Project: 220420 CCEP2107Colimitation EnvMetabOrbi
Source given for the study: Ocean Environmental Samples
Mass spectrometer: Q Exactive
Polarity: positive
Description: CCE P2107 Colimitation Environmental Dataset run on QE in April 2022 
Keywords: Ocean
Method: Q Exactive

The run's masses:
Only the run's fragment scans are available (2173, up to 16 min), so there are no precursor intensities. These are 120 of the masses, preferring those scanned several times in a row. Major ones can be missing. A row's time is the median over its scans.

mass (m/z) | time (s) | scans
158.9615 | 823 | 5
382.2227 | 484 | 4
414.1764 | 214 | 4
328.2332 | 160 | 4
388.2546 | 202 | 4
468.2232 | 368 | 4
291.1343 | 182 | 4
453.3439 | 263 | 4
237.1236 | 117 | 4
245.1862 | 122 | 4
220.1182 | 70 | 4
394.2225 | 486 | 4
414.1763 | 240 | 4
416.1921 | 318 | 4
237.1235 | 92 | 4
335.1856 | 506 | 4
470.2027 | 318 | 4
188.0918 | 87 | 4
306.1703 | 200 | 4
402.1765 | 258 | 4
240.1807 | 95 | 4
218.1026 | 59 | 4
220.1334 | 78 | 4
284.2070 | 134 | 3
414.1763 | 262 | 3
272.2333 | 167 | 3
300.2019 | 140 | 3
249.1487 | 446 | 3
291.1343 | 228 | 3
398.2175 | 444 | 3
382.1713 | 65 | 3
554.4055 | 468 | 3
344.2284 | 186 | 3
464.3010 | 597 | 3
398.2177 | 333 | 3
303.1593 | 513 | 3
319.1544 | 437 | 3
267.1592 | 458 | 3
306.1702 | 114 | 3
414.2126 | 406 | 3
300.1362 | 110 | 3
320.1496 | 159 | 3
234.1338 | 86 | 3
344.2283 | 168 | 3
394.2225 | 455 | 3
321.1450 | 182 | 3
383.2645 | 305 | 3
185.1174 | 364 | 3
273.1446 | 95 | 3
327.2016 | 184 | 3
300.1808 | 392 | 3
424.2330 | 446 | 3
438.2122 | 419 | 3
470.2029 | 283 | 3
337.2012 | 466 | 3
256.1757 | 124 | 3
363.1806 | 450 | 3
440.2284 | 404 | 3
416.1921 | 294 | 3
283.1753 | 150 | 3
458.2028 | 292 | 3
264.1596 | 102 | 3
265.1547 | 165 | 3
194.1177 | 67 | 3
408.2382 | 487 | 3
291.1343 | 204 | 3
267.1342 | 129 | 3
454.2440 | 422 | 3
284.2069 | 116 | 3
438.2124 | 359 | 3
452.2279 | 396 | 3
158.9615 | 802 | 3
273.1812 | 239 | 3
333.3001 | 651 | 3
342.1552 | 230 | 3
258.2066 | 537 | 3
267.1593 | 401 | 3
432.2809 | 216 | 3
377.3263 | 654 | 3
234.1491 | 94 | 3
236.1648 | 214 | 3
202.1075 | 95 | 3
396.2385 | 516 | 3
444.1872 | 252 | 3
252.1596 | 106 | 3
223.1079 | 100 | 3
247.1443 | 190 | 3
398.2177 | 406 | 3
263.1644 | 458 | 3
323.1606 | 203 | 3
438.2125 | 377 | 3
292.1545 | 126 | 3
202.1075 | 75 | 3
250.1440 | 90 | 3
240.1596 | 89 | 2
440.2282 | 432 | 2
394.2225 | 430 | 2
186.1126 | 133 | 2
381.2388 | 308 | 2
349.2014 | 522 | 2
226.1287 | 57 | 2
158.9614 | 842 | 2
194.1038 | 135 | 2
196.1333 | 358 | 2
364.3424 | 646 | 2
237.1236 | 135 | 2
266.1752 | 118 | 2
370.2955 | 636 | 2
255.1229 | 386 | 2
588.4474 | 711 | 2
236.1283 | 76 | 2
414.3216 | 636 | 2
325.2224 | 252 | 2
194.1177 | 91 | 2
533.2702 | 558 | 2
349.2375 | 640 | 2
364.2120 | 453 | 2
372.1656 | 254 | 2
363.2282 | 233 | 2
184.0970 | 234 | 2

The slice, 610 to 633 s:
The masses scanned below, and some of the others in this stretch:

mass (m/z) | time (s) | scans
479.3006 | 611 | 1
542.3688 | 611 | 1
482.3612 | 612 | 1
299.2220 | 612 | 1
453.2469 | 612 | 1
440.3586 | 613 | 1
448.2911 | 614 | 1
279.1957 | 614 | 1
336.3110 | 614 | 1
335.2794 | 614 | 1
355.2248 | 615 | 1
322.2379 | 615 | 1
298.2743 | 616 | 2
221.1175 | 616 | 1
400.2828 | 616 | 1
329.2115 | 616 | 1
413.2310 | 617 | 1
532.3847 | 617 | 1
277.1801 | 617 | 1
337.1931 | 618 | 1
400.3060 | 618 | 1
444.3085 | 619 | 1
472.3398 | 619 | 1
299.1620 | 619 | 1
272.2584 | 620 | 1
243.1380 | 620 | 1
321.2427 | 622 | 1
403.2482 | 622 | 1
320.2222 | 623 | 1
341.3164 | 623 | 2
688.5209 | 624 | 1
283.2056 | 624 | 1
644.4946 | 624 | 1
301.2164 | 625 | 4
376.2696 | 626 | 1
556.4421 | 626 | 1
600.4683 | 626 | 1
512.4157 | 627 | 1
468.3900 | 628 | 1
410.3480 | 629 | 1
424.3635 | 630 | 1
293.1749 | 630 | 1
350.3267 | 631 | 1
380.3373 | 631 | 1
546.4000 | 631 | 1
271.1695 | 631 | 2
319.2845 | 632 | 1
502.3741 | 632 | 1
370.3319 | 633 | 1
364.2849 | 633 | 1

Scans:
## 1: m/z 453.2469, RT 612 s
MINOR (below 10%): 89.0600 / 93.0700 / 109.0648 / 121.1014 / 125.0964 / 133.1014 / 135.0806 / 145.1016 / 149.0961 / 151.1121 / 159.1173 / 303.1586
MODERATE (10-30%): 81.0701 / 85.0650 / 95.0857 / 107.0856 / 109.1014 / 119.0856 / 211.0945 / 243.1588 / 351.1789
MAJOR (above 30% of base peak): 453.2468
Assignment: Ion C22H38NaO8+, likely [M+Na]+ of C22H38O8; structure open. This ion alone may not settle the call.
Peak formulas, by exact mass:
453.2468 C22H38NaO8+ (precursor)
351.1789 C17H28NaO6+
243.1588 C13H23O4+
211.0945 C9H16NaO4+
159.1173 C12H15+
151.1121 C10H15O+
149.0961 C10H13O+
145.1016 C11H13+
135.0806 C9H11O+
133.1014 C10H13+
125.0964 C8H13O+
121.1014 C9H13+
119.0856 C9H11+
109.1014 C8H13+
109.0648 C7H9O+
107.0856 C8H11+
95.0857 C7H11+
93.0700 C7H9+
89.0600 C4H9O2+
85.0650 C5H9O+
81.0701 C6H9+

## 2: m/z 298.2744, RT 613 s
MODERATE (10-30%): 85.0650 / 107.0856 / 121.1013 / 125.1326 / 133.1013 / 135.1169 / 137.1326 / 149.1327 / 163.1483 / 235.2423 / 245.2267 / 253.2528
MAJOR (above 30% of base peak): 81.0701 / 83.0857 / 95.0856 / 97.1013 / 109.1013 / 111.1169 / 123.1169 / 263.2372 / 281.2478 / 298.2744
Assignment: Ion formula C18H36NO2+; adduct and structure open. Likely class: Fatty Acyls.
Peak formulas, by exact mass:
298.2744 C18H36NO2+ (precursor)
281.2478 C18H33O2+
263.2372 C18H31O+
253.2528 C17H33O+
245.2267 C18H29+
235.2423 C17H31+
163.1483 C12H19+
149.1327 C11H17+
137.1326 C10H17+
135.1169 C10H15+
133.1013 C10H13+
125.1326 C9H17+
123.1169 C9H15+
121.1013 C9H13+
111.1169 C8H15+
109.1013 C8H13+
107.0856 C8H11+
97.1013 C7H13+
95.0856 C7H11+
85.0650 C5H9O+
83.0857 C6H11+
81.0701 C6H9+

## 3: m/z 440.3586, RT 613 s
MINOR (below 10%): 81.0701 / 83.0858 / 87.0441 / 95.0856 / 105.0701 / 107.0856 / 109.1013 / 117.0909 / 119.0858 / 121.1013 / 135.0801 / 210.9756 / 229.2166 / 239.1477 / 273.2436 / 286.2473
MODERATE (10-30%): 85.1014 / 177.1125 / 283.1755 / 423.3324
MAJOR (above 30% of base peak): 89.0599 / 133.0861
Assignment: Ion C22H50NO7+, likely [M+NH4]+ of C22H46O7; structure open.
Peak formulas, by exact mass:
423.3324 C22H47O7+
283.1755 C12H27O7+
229.2166 C14H29O2+
177.1125 C8H17O4+
133.0861 C6H13O3+
109.1013 C8H13+
107.0856 C8H11+
95.0856 C7H11+
89.0599 C4H9O2+
85.1014 C6H13+
Possible structures for C22H46O7 [M+NH4]+ (probability):
CCCCCCCCCCOCCOCCOCCOCCOCCOCCO 44%
CC(C)CCCCCCCOCCOCCOCCOCCOCCOCCO 5%
not listed 51%

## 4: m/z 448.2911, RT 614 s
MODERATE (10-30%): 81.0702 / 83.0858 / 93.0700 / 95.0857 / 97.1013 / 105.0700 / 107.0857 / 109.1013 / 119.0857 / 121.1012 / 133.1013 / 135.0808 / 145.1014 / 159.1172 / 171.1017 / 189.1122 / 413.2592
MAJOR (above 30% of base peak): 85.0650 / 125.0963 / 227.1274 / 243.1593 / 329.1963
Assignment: Comes out with scan 1, and the two masses fit one molecule, C22H38O8, as [M+Na]+ there and [M+NH4]+ here. The ion is then C22H42NO8+.
Peak formulas, by exact mass:
329.1963 C17H29O6+
243.1593 C13H23O4+
227.1274 C12H19O4+
189.1122 C9H17O4+
171.1017 C9H15O3+
159.1172 C12H15+
145.1014 C11H13+
135.0808 C9H11O+
133.1013 C10H13+
125.0963 C8H13O+
121.1012 C9H13+
119.0857 C9H11+
109.1013 C8H13+
107.0857 C8H11+
105.0700 C8H9+
97.1013 C7H13+
95.0857 C7H11+
93.0700 C7H9+
85.0650 C5H9O+
83.0858 C6H11+
81.0702 C6H9+

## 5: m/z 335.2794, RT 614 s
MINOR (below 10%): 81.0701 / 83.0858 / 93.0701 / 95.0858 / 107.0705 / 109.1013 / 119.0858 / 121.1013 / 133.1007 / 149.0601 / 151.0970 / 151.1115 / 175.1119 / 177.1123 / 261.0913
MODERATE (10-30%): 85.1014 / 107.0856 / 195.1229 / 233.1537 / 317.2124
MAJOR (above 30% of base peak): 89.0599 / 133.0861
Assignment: Ion C18H39O5+, likely [M+H]+ of C18H38O5; structure open.
Peak formulas, by exact mass:
195.1229 C8H19O5+
151.1115 C10H15O+
151.0970 C6H15O4+
133.1007 C10H13+
121.1013 C9H13+
119.0858 C9H11+
109.1013 C8H13+
107.0856 C8H11+
107.0705 C4H11O3+
95.0858 C7H11+
93.0701 C7H9+
85.1014 C6H13+
83.0858 C6H11+
81.0701 C6H9+

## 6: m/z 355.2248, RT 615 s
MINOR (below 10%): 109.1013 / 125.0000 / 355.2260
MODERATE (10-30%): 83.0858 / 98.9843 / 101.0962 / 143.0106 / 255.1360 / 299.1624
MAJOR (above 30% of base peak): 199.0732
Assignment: Ion C16H36O6P+, likely [M+H]+ of C16H35O6P; structure open.
Peak formulas, by exact mass:
355.2260 C16H36O6P+ (precursor)
299.1624 C12H28O6P+
255.1360 C10H24O5P+
199.0732 C6H16O5P+
143.0106 C2H8O5P+
125.0000 C2H6O4P+
101.0962 C6H13O+
98.9843 H4O4P+
83.0858 C6H11+
Possible structures for C16H35O6P [M+H]+ (probability):
CCCCOCCOP(=O)(OCCCC)OCCOCCCC (in silico) 22%
not listed 78%

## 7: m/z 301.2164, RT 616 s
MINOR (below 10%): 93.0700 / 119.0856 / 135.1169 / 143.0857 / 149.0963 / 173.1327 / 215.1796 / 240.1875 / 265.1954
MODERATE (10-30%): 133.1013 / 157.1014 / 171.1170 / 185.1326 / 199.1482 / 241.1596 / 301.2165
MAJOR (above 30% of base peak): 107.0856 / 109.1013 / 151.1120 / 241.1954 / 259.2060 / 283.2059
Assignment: Ion formula C20H29O2+; adduct and structure open.
Peak formulas, by exact mass:
301.2165 C20H29O2+ (precursor)
283.2059 C20H27O+
265.1954 C20H25+
259.2060 C18H27O+
241.1954 C18H25+
241.1596 C17H21O+
215.1796 C16H23+
199.1482 C15H19+
185.1326 C14H17+
173.1327 C13H17+
171.1170 C13H15+
157.1014 C12H13+
151.1120 C10H15O+
149.0963 C10H13O+
143.0857 C11H11+
135.1169 C10H15+
133.1013 C10H13+
119.0856 C9H11+
109.1013 C8H13+
107.0856 C8H11+
93.0700 C7H9+

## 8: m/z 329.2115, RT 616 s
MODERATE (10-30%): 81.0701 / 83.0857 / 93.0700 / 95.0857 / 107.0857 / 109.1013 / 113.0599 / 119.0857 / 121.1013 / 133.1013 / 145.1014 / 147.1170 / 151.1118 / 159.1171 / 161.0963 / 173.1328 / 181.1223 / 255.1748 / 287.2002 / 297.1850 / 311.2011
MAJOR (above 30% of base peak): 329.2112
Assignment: Ion formula C21H29O3+; adduct and structure open.
Peak formulas, by exact mass:
329.2112 C21H29O3+ (precursor)
311.2011 C21H27O2+
297.1850 C20H25O2+
287.2002 C19H27O2+
255.1748 C18H23O+
181.1223 C11H17O2+
173.1328 C13H17+
161.0963 C11H13O+
159.1171 C12H15+
151.1118 C10H15O+
147.1170 C11H15+
145.1014 C11H13+
133.1013 C10H13+
121.1013 C9H13+
119.0857 C9H11+
113.0599 C6H9O2+
109.1013 C8H13+
107.0857 C8H11+
95.0857 C7H11+
93.0700 C7H9+
83.0857 C6H11+
81.0701 C6H9+

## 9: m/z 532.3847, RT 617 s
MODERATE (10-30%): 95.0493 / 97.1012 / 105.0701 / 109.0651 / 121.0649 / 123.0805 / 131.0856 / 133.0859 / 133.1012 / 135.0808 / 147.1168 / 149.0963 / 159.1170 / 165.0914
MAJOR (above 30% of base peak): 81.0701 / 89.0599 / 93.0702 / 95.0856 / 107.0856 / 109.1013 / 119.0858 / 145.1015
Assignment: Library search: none. Tentative formulas, best first: C28H54NO8+, score 0.86. Under C28H54NO8+: assigned ions: 165.0914 C10H13O2+, 159.1170 C12H15+, 149.0963 C10H13O+, 147.1168 C11H15+, 145.1015 C11H13+, 135.0808 C9H11O+, 133.1012 C10H13+, 131.0856 C10H11+, 123.0805 C8H11O+, 121.0649 C8H9O+, 119.0858 C9H11+, 109.1013 C8H13+, 109.0651 C7H9O+, 107.0856 C8H11+, 105.0701 C8H9+, 97.1012 C7H13+, 95.0856 C7H11+, 95.0493 C6H7O+, 93.0702 C7H9+, 81.0701 C6H9+.

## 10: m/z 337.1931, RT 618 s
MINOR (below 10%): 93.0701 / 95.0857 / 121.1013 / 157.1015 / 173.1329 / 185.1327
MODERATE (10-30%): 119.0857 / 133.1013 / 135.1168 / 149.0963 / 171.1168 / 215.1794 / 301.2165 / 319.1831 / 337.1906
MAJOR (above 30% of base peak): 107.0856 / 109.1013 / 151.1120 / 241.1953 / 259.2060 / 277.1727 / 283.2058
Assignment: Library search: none. Tentative formulas, best first: C20H30ClO2+, score 0.45. Losses from the precursor: H2O to 319.1831, HCl to 301.2165, C2H4O2 to 277.1727. Low-mass fragments fit 173.1329 C13H17+, 171.1168 C13H15+, 157.1015 C12H13+, 151.1120 C10H15O+, 149.0963 C10H13O+, 135.1168 C10H15+, 133.1013 C10H13+, 121.1013 C9H13+, 119.0857 C9H11+, 109.1013 C8H13+, 107.0856 C8H11+, 95.0857 C7H11+, 93.0701 C7H9+.

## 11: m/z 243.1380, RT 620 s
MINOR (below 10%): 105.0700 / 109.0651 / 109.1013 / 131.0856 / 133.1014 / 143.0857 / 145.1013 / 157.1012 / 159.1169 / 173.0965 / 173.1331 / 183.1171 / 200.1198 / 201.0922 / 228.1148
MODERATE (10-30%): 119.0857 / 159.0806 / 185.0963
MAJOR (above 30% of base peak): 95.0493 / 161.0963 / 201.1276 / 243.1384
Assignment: Ion formula C16H19O2+; adduct and structure open.
Peak formulas, by exact mass:
243.1384 C16H19O2+ (precursor)
228.1148 C15H16O2+•
201.1276 C14H17O+
201.0922 C13H13O2+
200.1198 C14H16O+•
185.0963 C13H13O+
183.1171 C14H15+
173.1331 C13H17+
173.0965 C12H13O+
161.0963 C11H13O+
159.1169 C12H15+
159.0806 C11H11O+
157.1012 C12H13+
145.1013 C11H13+
143.0857 C11H11+
133.1014 C10H13+
131.0856 C10H11+
119.0857 C9H11+
109.1013 C8H13+
109.0651 C7H9O+
105.0700 C8H9+
95.0493 C6H7O+

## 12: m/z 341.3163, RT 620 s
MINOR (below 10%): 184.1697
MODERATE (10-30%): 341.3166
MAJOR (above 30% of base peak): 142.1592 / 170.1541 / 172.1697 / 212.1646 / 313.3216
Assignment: Ion C20H41N2O2+, likely [M+H]+ of C20H40N2O2; structure open.
Peak formulas, by exact mass:
341.3166 C20H41N2O2+ (precursor)
313.3216 C19H41N2O+
212.1646 C12H22NO2+
184.1697 C11H22NO+
172.1697 C10H22NO+
170.1541 C10H20NO+
142.1592 C9H20N+

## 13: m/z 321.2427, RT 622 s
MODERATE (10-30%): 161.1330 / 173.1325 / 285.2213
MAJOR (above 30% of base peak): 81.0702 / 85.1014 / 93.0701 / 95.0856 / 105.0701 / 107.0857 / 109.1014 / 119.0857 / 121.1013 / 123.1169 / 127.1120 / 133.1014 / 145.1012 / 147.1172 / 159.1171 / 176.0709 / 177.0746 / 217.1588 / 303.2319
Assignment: Ion C20H33O3+, likely [M+H]+ of C20H32O3; structure open.
Peak formulas, by exact mass:
303.2319 C20H31O2+
285.2213 C20H29O+
217.1588 C15H21O+
173.1325 C13H17+
161.1330 C12H17+
159.1171 C12H15+
147.1172 C11H15+
145.1012 C11H13+
133.1014 C10H13+
127.1120 C8H15O+
123.1169 C9H15+
121.1013 C9H13+
119.0857 C9H11+
109.1014 C8H13+
107.0857 C8H11+
105.0701 C8H9+
95.0856 C7H11+
93.0701 C7H9+
85.1014 C6H13+
81.0702 C6H9+

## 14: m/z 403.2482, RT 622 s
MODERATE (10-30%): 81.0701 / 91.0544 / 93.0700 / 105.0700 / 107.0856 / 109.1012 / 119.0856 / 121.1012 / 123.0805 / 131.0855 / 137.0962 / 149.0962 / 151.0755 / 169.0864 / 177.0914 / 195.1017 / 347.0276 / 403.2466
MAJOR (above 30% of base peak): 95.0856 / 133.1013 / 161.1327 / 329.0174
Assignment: Ion formula C24H35O5+; adduct and structure open.
Peak formulas, by exact mass:
403.2466 C24H35O5+ (precursor)
195.1017 C11H15O3+
177.0914 C11H13O2+
169.0864 C9H13O3+
161.1327 C12H17+
151.0755 C9H11O2+
149.0962 C10H13O+
137.0962 C9H13O+
133.1013 C10H13+
131.0855 C10H11+
123.0805 C8H11O+
121.1012 C9H13+
119.0856 C9H11+
109.1012 C8H13+
107.0856 C8H11+
105.0700 C8H9+
95.0856 C7H11+
93.0700 C7H9+
91.0544 C7H7+
81.0701 C6H9+

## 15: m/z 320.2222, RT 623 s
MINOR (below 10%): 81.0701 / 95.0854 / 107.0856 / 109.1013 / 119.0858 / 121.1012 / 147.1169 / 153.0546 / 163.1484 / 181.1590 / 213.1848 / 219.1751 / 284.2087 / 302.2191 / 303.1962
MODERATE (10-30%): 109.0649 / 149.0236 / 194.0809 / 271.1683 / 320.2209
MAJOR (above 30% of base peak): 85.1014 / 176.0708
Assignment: Ion formula C19H30NO3+; adduct and structure open.
Peak formulas, by exact mass:
320.2209 C19H30NO3+ (precursor)
303.1962 C19H27O3+
219.1751 C15H23O+
213.1848 C13H25O2+
194.0809 C10H12NO3+
181.1590 C12H21O+
176.0708 C10H10NO2+
163.1484 C12H19+
153.0546 C8H9O3+
149.0236 C8H5O3+
147.1169 C11H15+
121.1012 C9H13+
119.0858 C9H11+
109.1013 C8H13+
109.0649 C7H9O+
107.0856 C8H11+
95.0854 C7H11+
85.1014 C6H13+
81.0701 C6H9+

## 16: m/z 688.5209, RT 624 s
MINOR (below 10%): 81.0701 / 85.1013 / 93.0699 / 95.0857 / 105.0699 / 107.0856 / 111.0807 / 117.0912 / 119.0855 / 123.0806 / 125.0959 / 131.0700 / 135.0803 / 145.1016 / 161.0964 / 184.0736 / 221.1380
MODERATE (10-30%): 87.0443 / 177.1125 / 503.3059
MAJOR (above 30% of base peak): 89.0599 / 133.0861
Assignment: Ion C34H74NO12+, likely [M+NH4]+ of C34H70O12; structure open.
Peak formulas, by exact mass:
503.3059 C22H47O12+
177.1125 C8H17O4+
133.0861 C6H13O3+
107.0856 C8H11+
93.0699 C7H9+
89.0599 C4H9O2+
87.0443 C4H7O2+
Possible structures for C34H70O12 [M+NH4]+ (probability):
CCCCCCCCCCCCOCCOCCOCCOCCOCCOCCOCCOCCOCCOCCOCCO 36%
CCCCCCCCCCC(C)OCCOCCOCCOCCOCCOCCOCCOCCOCCOCCOCCO (in silico) 4%
not listed 60%

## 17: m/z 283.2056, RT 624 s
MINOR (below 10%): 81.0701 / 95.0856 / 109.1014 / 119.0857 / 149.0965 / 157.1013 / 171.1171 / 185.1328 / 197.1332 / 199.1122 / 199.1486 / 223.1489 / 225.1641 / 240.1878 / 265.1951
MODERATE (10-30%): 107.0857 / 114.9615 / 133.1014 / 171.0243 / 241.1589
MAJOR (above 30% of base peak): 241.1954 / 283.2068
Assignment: Ion formula C20H27O+; adduct and structure open.
Peak formulas, by exact mass:
283.2068 C20H27O+ (precursor)
265.1951 C20H25+
241.1954 C18H25+
241.1589 C17H21O+
240.1878 C18H24+•
225.1641 C17H21+
223.1489 C17H19+
199.1486 C15H19+
199.1122 C14H15O+
197.1332 C15H17+
185.1328 C14H17+
171.1171 C13H15+
157.1013 C12H13+
149.0965 C10H13O+
133.1014 C10H13+
119.0857 C9H11+
109.1014 C8H13+
107.0857 C8H11+
95.0856 C7H11+
81.0701 C6H9+

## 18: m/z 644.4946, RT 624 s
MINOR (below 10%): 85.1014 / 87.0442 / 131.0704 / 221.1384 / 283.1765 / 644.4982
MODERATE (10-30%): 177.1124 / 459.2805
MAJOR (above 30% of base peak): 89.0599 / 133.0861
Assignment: Ion C32H70NO11+, likely [M+NH4]+ of C32H66O11; structure open.
Peak formulas, by exact mass:
644.4982 C32H70NO11+ (precursor)
459.2805 C20H43O11+
177.1124 C8H17O4+
133.0861 C6H13O3+
89.0599 C4H9O2+
87.0442 C4H7O2+
Possible structures for C32H66O11 [M+NH4]+ (probability):
CCCCCCCCCCCCOCCOCCOCCOCCOCCOCCOCCOCCOCCOCCO 37%
CC(C)CC(C)CC(CC(C)C)OCCOCCOCCOCCOCCOCCOCCOCCOCCOCCO 6%
CCCCCCCCCCC(C)OCCOCCOCCOCCOCCOCCOCCOCCOCCOCCO (in silico) 4%
not listed 53%

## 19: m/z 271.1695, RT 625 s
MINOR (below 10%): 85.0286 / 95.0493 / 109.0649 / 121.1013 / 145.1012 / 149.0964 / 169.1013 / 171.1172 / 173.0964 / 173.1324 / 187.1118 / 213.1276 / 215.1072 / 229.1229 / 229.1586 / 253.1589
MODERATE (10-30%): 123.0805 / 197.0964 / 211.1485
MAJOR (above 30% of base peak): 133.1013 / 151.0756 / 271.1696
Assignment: Ion formula C18H23O2+; adduct and structure open.
Peak formulas, by exact mass:
271.1696 C18H23O2+ (precursor)
253.1589 C18H21O+
229.1586 C16H21O+
229.1229 C15H17O2+
215.1072 C14H15O2+
213.1276 C15H17O+
211.1485 C16H19+
197.0964 C14H13O+
187.1118 C13H15O+
173.1324 C13H17+
173.0964 C12H13O+
171.1172 C13H15+
169.1013 C13H13+
151.0756 C9H11O2+
149.0964 C10H13O+
145.1012 C11H13+
133.1013 C10H13+
123.0805 C8H11O+
121.1013 C9H13+
109.0649 C7H9O+
95.0493 C6H7O+
85.0286 C4H5O2+

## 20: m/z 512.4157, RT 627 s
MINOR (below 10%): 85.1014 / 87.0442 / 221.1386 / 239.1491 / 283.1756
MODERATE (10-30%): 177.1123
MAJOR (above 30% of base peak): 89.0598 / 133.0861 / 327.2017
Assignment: Ion C26H58NO8+, likely [M+NH4]+ of C26H54O8; structure open. Likely class: Organooxygen compounds.
Peak formulas, by exact mass:
327.2017 C14H31O8+
283.1756 C12H27O7+
177.1123 C8H17O4+
133.0861 C6H13O3+
89.0598 C4H9O2+

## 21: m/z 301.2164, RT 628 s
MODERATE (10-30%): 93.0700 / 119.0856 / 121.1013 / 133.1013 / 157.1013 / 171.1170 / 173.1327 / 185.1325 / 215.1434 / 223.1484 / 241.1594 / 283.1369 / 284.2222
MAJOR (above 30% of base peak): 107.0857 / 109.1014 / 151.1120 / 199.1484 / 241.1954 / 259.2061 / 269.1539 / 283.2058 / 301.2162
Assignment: Ion formula C20H29O2+; adduct and structure open.
Peak formulas, by exact mass:
301.2162 C20H29O2+ (precursor)
283.2058 C20H27O+
259.2061 C18H27O+
241.1954 C18H25+
241.1594 C17H21O+
223.1484 C17H19+
215.1434 C15H19O+
199.1484 C15H19+
185.1325 C14H17+
173.1327 C13H17+
171.1170 C13H15+
157.1013 C12H13+
151.1120 C10H15O+
133.1013 C10H13+
121.1013 C9H13+
119.0856 C9H11+
109.1014 C8H13+
107.0857 C8H11+
93.0700 C7H9+

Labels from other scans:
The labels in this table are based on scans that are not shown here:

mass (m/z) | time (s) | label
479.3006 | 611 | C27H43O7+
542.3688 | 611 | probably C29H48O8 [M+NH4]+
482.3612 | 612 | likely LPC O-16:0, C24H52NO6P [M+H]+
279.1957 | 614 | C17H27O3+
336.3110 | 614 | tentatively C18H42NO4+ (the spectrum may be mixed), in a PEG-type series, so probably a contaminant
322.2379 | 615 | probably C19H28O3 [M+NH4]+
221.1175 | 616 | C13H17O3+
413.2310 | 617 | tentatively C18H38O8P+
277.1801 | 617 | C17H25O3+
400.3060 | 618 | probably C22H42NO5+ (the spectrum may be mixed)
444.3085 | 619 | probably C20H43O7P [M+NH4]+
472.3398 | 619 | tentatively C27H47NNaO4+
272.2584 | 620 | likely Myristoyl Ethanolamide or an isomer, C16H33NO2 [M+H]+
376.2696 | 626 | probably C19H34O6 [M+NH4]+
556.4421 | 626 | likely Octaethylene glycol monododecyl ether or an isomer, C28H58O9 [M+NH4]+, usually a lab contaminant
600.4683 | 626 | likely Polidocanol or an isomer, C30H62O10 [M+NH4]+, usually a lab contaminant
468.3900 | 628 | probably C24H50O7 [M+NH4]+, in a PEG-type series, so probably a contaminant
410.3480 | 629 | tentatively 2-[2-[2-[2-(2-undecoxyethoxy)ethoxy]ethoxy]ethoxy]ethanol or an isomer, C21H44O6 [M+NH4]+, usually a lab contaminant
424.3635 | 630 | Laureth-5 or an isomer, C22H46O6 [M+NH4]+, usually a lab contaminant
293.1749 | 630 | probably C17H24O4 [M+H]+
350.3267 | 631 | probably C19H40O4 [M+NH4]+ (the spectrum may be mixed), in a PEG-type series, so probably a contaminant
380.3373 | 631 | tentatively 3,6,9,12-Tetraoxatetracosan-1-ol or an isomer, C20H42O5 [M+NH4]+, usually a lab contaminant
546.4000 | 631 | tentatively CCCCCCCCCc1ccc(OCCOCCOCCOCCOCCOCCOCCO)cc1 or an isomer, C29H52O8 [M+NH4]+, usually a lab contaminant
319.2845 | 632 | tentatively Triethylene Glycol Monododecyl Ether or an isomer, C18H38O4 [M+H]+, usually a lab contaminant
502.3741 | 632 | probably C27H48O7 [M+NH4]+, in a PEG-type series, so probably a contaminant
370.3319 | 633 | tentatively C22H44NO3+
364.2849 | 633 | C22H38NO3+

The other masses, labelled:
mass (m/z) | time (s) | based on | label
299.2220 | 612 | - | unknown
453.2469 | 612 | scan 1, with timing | probably [M+Na]+ of the molecule that gives 448.2911 (C22H38O8)
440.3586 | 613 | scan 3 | probably C22H46O7 [M+NH4]+
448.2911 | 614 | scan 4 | probably C22H38O8 [M+NH4]+
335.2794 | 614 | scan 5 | probably C18H38O5 [M+H]+
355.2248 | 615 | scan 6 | probably C16H35O6P [M+H]+
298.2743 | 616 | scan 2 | C18H36NO2+
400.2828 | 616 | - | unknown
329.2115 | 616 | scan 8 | C21H29O3+
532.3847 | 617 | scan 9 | unknown
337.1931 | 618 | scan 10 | unknown
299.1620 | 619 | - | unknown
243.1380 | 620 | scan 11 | C16H19O2+
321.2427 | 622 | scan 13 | probably C20H32O3 [M+H]+
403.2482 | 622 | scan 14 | C24H35O5+
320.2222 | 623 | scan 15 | C19H30NO3+
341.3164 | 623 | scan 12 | probably C20H40N2O2 [M+H]+
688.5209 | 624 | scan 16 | probably C34H70O12 [M+NH4]+, in a PEG-type series, so probably a contaminant
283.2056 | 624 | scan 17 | C20H27O+
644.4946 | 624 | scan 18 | probably C32H66O11 [M+NH4]+, in a PEG-type series, so probably a contaminant
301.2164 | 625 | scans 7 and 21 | C20H29O2+
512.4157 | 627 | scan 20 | probably C26H54O8 [M+NH4]+, in a PEG-type series, so probably a contaminant
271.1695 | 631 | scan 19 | C18H23O2+

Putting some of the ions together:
- At 614 s, 2 masses probably come from one molecule, C22H38O8: 448.2911 [M+NH4]+ and 453.2469 [M+Na]+.